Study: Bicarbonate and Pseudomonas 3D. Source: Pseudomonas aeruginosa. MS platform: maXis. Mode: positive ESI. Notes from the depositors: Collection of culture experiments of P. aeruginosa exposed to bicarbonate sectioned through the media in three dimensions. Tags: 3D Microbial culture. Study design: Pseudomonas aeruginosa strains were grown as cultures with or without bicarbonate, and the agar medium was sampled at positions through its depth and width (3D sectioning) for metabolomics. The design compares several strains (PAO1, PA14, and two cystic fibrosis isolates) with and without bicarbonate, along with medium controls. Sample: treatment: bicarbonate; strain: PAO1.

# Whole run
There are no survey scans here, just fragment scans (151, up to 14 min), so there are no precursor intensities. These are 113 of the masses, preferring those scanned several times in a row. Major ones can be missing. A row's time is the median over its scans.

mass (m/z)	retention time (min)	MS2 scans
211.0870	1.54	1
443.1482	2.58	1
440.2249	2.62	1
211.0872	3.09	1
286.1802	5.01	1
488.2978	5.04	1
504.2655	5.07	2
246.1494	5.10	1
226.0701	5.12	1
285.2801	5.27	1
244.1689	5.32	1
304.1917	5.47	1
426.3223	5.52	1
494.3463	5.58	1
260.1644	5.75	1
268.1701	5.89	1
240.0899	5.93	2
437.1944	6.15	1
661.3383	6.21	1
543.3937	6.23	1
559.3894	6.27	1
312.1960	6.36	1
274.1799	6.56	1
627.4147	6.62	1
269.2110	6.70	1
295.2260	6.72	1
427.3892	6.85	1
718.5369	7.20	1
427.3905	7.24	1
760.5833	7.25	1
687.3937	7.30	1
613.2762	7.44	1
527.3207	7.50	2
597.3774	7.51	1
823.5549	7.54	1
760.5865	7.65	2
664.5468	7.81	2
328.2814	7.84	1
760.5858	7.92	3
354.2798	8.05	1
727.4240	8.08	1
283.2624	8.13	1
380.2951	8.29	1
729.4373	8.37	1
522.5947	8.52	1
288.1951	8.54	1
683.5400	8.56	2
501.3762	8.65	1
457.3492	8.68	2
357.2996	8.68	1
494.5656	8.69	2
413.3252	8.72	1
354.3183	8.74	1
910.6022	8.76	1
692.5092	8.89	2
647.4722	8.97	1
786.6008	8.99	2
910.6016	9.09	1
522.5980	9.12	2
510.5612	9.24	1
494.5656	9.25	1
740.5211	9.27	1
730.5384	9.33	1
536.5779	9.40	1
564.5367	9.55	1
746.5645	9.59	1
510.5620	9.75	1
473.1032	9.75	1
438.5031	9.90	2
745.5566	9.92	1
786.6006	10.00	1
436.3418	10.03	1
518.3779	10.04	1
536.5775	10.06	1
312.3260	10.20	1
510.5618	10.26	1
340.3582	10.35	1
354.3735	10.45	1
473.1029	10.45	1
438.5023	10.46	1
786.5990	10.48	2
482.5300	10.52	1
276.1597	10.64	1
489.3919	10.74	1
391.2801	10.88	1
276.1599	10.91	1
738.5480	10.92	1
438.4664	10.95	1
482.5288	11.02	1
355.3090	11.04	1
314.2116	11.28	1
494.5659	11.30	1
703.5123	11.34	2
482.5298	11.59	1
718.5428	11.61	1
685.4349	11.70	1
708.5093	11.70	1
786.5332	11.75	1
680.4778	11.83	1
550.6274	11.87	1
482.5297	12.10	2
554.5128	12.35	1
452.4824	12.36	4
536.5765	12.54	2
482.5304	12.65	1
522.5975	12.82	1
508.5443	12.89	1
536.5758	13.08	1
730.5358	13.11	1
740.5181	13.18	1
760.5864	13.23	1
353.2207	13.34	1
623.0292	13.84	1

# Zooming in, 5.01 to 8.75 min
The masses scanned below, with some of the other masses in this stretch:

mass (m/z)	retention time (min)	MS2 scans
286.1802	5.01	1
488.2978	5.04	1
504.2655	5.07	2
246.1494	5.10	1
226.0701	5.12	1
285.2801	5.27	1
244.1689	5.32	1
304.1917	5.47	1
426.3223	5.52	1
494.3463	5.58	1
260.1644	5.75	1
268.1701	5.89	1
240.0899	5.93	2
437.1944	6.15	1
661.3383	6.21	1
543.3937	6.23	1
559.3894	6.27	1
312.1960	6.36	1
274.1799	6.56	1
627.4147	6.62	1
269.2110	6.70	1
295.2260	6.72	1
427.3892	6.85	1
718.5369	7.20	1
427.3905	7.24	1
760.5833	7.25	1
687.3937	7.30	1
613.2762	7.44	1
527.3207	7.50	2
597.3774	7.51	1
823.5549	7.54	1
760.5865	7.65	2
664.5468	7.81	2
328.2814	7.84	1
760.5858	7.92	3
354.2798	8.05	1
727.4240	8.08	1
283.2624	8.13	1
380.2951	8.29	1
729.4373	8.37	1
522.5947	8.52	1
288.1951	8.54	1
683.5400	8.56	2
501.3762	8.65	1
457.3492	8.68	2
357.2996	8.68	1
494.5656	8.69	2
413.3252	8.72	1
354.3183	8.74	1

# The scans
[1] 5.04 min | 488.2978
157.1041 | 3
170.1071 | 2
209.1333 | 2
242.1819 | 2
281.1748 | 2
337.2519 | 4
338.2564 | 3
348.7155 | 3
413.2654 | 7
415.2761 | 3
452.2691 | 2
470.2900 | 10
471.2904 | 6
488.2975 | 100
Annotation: Ion formula probably C26H43NNaO6+. (p = 0.90).
Annotated peaks:
  209.1333 = C16H17+
  281.1748 = C16H25O4+
  338.2564 = C22H35NaO+•
  413.2654 = C24H38NaO4+ (loss of C2H5NO2)
  470.2900 = C26H41NNaO5+ (loss of H2O)
  488.2975 = precursor

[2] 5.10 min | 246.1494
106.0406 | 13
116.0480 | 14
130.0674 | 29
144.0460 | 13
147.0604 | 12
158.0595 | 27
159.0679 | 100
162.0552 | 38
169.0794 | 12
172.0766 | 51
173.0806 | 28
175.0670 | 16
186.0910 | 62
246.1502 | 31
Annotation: C15H20NO2+; most likely C15H19NO2 as [M+H]+. No structure assigned. A better scan would help confirm this. (p = 0.77).
Annotated peaks:
  106.0406 = C7H6O+•
  158.0595 = C10H8NO+ (loss of C5H12O)
  159.0679 = C10H9NO+•
  162.0552 = C9H8NO2+ (loss of C6H12)
  172.0766 = C11H10NO+ (loss of C4H10O)
  186.0910 = C12H12NO+ (loss of C3H8O)
  246.1502 = precursor

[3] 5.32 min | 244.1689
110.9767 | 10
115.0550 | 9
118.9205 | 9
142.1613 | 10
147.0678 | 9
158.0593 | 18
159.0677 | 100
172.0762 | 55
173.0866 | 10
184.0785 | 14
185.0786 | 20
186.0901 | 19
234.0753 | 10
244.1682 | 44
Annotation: C16H22NO+; most likely C16H21NO as [M+H]+. No structure assigned. (p = 0.79). Likely class: Quinolines and derivatives.
Annotated peaks:
  115.0550 = C9H7+
  158.0593 = C10H8NO+ (loss of C6H14)
  159.0677 = C10H9NO+•
  172.0762 = C11H10NO+ (loss of C5H12)
  186.0901 = C12H12NO+ (loss of C4H10)
  244.1682 = precursor

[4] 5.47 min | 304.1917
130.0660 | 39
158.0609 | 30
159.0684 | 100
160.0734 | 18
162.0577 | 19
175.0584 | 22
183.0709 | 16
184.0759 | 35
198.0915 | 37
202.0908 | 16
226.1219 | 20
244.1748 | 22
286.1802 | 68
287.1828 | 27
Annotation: Losses from the precursor: H2O to 286.1802. Formula candidates: C18H26NO3+, score 0.86. The first would be C18H25NO3 as [M+H]+. Assuming C18H26NO3+: fragment formulas: 286.1802 C18H24NO2+, 226.1219 C15H16NO+, 158.0609 C10H8NO+, 130.0660 C9H8N+.

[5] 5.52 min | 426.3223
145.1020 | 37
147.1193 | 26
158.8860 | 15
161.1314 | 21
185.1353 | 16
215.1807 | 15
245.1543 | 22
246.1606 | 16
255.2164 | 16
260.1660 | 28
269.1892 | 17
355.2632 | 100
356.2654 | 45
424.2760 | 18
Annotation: Likely cholic acid, CC(CCC(=O)O)C1CCC2C3C(O)CC4CC(O)CCC4(C)C3CC(O)C12C or a close isomer (C24H40O5, [M+NH4]+). Some main peaks are unassigned, so the spectrum may be mixed.

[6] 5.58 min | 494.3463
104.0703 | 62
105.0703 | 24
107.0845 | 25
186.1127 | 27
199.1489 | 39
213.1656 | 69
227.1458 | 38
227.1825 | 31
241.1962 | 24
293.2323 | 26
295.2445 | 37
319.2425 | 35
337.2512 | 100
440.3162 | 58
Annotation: Composition C28H48NO6+; not identified further.

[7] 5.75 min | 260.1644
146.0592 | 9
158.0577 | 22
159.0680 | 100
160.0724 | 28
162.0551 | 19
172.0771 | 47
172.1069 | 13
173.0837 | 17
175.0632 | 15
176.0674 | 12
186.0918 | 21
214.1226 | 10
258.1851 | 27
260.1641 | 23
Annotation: C16H22NO2+; most likely C16H21NO2 as [M+H]+. No structure assigned. (p = 0.83). Likely class: Quinolines and derivatives.
Annotated peaks:
  146.0592 = C9H8NO+
  159.0680 = C10H9NO+•
  162.0551 = C9H8NO2+ (loss of C7H14)
  173.0837 = C11H11NO+•
  175.0632 = C10H9NO2+•
  186.0918 = C12H12NO+ (loss of C4H10O)
  214.1226 = C14H16NO+ (loss of C2H6O)
  260.1641 = precursor

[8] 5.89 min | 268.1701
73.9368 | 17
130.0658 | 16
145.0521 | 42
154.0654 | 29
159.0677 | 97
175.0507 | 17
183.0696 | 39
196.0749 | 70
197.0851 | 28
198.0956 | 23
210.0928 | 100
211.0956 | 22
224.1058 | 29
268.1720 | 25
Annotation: Composition C18H22NO+; not identified further. A better scan would help confirm this.

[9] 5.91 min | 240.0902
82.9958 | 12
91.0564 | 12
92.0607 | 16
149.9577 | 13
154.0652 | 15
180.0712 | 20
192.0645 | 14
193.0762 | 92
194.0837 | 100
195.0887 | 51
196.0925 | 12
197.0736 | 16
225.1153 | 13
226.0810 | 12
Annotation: Losses from the precursor: CH2O2 to 194.0837.

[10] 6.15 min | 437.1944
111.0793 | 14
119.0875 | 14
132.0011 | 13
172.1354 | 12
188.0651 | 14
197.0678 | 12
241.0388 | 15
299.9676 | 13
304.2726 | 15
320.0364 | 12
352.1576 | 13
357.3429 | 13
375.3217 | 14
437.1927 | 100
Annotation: Ion formula probably C24H30NaO6+. A better scan would help confirm this. Some main peaks are unassigned, so the spectrum may be mixed.

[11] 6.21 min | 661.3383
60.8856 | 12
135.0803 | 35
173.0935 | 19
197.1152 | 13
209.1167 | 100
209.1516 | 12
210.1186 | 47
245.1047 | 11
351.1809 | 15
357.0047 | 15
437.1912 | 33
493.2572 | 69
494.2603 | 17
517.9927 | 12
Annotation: Ion formula probably C39H49O9+. A better scan would help confirm this. (p = 0.74).
Candidates for C39H48O9 [M+H]+, with the chance of each:
  CC(C)(c1ccc(OCC(O)CO)cc1)c1ccc(OCC(O)COc2ccc(C(C)(C)c3ccc(OCC(O)CO)cc3)cc2)cc1 0.12
  COC(O)COc1ccc(C(C)(C)c2ccc(OCC(O)COc3ccc(C(C)(C)c4ccc(OCC(O)OC)cc4)cc3)cc2)cc1 0.06
  not listed 0.82
Annotated peaks:
  135.0803 = C9H11O+
  209.1167 = C12H17O3+
  351.1809 = C19H27O6+
  493.2572 = C30H37O6+

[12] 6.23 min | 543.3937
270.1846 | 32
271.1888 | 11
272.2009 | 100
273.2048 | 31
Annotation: Ion formula probably C36H51N2O2+. A better scan would help confirm this. (p = 0.81).
Annotated peaks:
  270.1846 = C18H24NO+
  272.2009 = C18H26NO+

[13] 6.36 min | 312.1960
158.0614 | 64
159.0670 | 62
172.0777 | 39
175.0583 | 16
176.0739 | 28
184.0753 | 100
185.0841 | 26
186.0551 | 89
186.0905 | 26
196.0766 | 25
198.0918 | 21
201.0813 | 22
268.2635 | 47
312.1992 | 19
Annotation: Unassigned.

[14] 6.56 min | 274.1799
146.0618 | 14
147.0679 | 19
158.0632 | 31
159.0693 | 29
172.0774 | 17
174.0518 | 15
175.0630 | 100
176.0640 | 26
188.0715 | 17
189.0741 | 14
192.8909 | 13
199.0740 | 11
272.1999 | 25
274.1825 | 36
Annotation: C17H24NO2+; most likely C17H23NO2 as [M+H]+. No structure assigned.

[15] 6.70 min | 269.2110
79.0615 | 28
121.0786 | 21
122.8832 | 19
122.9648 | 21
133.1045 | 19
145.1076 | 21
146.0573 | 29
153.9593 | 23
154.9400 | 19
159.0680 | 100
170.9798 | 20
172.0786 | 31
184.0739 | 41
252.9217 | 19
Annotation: No annotation.

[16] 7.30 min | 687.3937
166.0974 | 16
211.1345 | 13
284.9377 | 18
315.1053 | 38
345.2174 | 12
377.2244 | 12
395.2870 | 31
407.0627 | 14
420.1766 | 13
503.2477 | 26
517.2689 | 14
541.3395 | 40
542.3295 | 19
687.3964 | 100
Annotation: Ion formula probably C33H60NaO13+. A better scan would help confirm this.

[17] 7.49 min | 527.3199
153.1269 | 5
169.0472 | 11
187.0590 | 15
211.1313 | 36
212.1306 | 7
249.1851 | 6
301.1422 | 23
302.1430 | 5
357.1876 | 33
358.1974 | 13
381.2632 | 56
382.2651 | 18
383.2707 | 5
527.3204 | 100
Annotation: Likely Rha-C10-C10, CCCCCCCC(CC(=O)O)OC(=O)CC(CCCCCCC)OC1OC(C)C(O)C(O)C1O or a close isomer (C26H48O9, [M+Na]+). (p = 0.76).
Annotated peaks:
  153.1269 = C10H17O+
  169.0472 = C6H10NaO4+
  187.0590 = C8H11O5+
  249.1851 = C16H25O2+
  527.3204 = precursor

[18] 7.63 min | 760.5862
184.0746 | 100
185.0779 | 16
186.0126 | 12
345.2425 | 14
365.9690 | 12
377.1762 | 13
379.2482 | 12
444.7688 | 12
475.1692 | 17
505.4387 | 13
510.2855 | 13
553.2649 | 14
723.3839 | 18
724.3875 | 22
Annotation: Level 3: PC 34:1 | C42H82NO8P | [M+H]+. Sum composition; the individual chains are not resolved.
Annotated peaks:
  345.2425 = C22H33O3+
  379.2482 = C22H35O5+
  505.4387 = C29H62O4P+

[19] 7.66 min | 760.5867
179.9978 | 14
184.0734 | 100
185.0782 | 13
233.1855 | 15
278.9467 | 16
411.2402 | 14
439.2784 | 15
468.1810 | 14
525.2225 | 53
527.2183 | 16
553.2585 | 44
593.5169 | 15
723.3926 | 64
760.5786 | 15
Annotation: Lipid: PC 34:1 (C42H82NO8P, [M+H]+).
Annotated peaks:
  179.9978 = C8H5O3P+•
  184.0734 = C5H15NO4P+
  439.2784 = C21H44O7P+
  760.5786 = precursor

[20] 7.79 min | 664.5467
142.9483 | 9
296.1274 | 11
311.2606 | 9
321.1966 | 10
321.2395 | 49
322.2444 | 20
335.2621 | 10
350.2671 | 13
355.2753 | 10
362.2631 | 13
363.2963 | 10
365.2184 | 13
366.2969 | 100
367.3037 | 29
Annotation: Ion formula probably C40H74NO6+. A better scan would help confirm this. (p = 0.80).
Annotated peaks:
  321.2395 = C20H33O3+
  350.2671 = C21H36NO3+
  365.2184 = C20H31NO5+•
  366.2969 = C22H40NO3+

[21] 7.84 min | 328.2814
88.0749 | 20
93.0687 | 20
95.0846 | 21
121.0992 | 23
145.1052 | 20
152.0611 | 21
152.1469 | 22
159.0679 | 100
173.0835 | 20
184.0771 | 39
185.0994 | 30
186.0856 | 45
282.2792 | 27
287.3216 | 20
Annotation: Low-mass fragments fit 88.0749 C4H10NO+.

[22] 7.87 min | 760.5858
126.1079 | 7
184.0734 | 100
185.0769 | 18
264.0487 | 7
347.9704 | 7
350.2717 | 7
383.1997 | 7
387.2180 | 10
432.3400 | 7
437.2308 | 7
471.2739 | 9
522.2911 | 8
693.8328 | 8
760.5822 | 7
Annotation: phosphatidylcholine; PC 34:1; C42H82NO8P; [M+H]+.
Annotated peaks:
  184.0734 = C5H15NO4P+
  387.2180 = C23H31O5+
  437.2308 = C20H38O8P+
  760.5822 = precursor

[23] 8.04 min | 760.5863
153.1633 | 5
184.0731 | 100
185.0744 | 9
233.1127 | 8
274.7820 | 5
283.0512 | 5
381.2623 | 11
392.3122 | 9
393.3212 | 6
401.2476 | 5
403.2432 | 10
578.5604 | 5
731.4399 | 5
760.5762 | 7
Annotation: Lipid: PC 34:1 (C42H82NO8P, [M+H]+).
Annotated peaks:
  153.1633 = C11H21+
  184.0731 = C5H15NO4P+
  381.2623 = C22H37O5+
  760.5762 = precursor

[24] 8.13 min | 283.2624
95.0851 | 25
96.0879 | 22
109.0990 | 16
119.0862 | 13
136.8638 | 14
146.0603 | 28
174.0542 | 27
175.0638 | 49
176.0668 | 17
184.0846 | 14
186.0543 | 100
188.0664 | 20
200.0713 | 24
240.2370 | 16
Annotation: Ion formula probably C18H35O2+. A better scan would help confirm this. Some main peaks are unassigned, so the spectrum may be mixed.

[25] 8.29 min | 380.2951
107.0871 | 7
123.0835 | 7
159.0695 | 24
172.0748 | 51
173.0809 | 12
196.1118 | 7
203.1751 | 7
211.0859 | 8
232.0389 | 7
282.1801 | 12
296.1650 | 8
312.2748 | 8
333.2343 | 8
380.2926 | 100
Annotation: Ion formula probably C26H38NO+. A better scan would help confirm this.

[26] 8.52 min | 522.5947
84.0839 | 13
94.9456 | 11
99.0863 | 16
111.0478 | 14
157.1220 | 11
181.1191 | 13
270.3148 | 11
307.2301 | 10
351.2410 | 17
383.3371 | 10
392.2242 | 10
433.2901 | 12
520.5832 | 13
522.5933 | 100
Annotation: Ion formula probably C36H76N+. A better scan would help confirm this. Some main peaks are unassigned, so the spectrum may be mixed.

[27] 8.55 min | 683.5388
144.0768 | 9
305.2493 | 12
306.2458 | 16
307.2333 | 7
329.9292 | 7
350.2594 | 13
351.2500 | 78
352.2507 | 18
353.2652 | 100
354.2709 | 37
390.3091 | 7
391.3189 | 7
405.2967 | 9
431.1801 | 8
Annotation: Ion formula probably C38H76NaO8+. A better scan would help confirm this. (p = 0.82).
Annotated peaks:
  305.2493 = C20H33O2+
  391.3189 = C23H44NaO3+

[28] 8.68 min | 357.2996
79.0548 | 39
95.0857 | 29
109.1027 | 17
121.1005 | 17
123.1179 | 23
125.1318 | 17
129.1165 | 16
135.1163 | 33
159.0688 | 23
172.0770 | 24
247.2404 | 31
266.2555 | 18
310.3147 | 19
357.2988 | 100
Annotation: Composition C21H41O4+; not identified further.

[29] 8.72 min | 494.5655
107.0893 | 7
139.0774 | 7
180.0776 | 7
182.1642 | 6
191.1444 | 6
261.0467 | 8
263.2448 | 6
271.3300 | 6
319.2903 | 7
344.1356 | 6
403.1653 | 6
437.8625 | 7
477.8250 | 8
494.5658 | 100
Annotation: Ion formula probably C34H72N+. A better scan would help confirm this.

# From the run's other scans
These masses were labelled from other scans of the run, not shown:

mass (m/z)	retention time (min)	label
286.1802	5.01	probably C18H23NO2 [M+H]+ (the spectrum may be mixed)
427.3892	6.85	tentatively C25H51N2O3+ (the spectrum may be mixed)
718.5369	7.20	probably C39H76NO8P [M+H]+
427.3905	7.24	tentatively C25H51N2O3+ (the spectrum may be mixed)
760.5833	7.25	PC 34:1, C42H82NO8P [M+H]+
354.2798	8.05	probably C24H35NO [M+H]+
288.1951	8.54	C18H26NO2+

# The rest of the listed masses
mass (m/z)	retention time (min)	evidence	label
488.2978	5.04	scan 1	tentatively C26H43NNaO6+
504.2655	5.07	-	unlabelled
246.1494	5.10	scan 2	probably C15H19NO2 [M+H]+
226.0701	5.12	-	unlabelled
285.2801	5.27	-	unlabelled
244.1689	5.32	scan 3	probably C16H21NO [M+H]+
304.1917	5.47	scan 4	unlabelled
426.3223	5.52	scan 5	likely cholic acid or an isomer, C24H40O5 [M+NH4]+ (the spectrum may be mixed)
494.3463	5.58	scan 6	probably C28H48NO6+
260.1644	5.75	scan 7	probably C16H21NO2 [M+H]+
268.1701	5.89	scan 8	probably C18H22NO+
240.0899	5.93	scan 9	unlabelled
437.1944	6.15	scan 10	tentatively C24H30NaO6+ (the spectrum may be mixed)
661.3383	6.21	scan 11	tentatively C39H49O9+
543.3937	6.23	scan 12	tentatively C36H51N2O2+
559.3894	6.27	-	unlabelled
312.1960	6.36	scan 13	unlabelled
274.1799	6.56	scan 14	probably C17H23NO2 [M+H]+
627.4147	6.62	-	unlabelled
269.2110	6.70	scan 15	unlabelled
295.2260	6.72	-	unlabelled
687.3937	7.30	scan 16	tentatively C33H60NaO13+
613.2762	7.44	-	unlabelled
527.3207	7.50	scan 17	likely Rha-C10-C10 or an isomer, C26H48O9 [M+Na]+
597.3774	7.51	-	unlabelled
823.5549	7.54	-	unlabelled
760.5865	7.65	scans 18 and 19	PC 34:1, C42H82NO8P [M+H]+
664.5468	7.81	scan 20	tentatively C40H74NO6+
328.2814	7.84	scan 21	unlabelled
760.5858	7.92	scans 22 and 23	PC 34:1, C42H82NO8P [M+H]+
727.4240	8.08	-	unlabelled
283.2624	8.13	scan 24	tentatively C18H35O2+ (the spectrum may be mixed)
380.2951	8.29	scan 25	tentatively C26H38NO+
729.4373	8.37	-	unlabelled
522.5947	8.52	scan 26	tentatively C36H76N+ (the spectrum may be mixed)
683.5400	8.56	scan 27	tentatively C38H76NaO8+
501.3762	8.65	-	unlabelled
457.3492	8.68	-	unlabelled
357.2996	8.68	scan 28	probably C21H41O4+
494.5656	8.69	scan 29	tentatively C34H72N+
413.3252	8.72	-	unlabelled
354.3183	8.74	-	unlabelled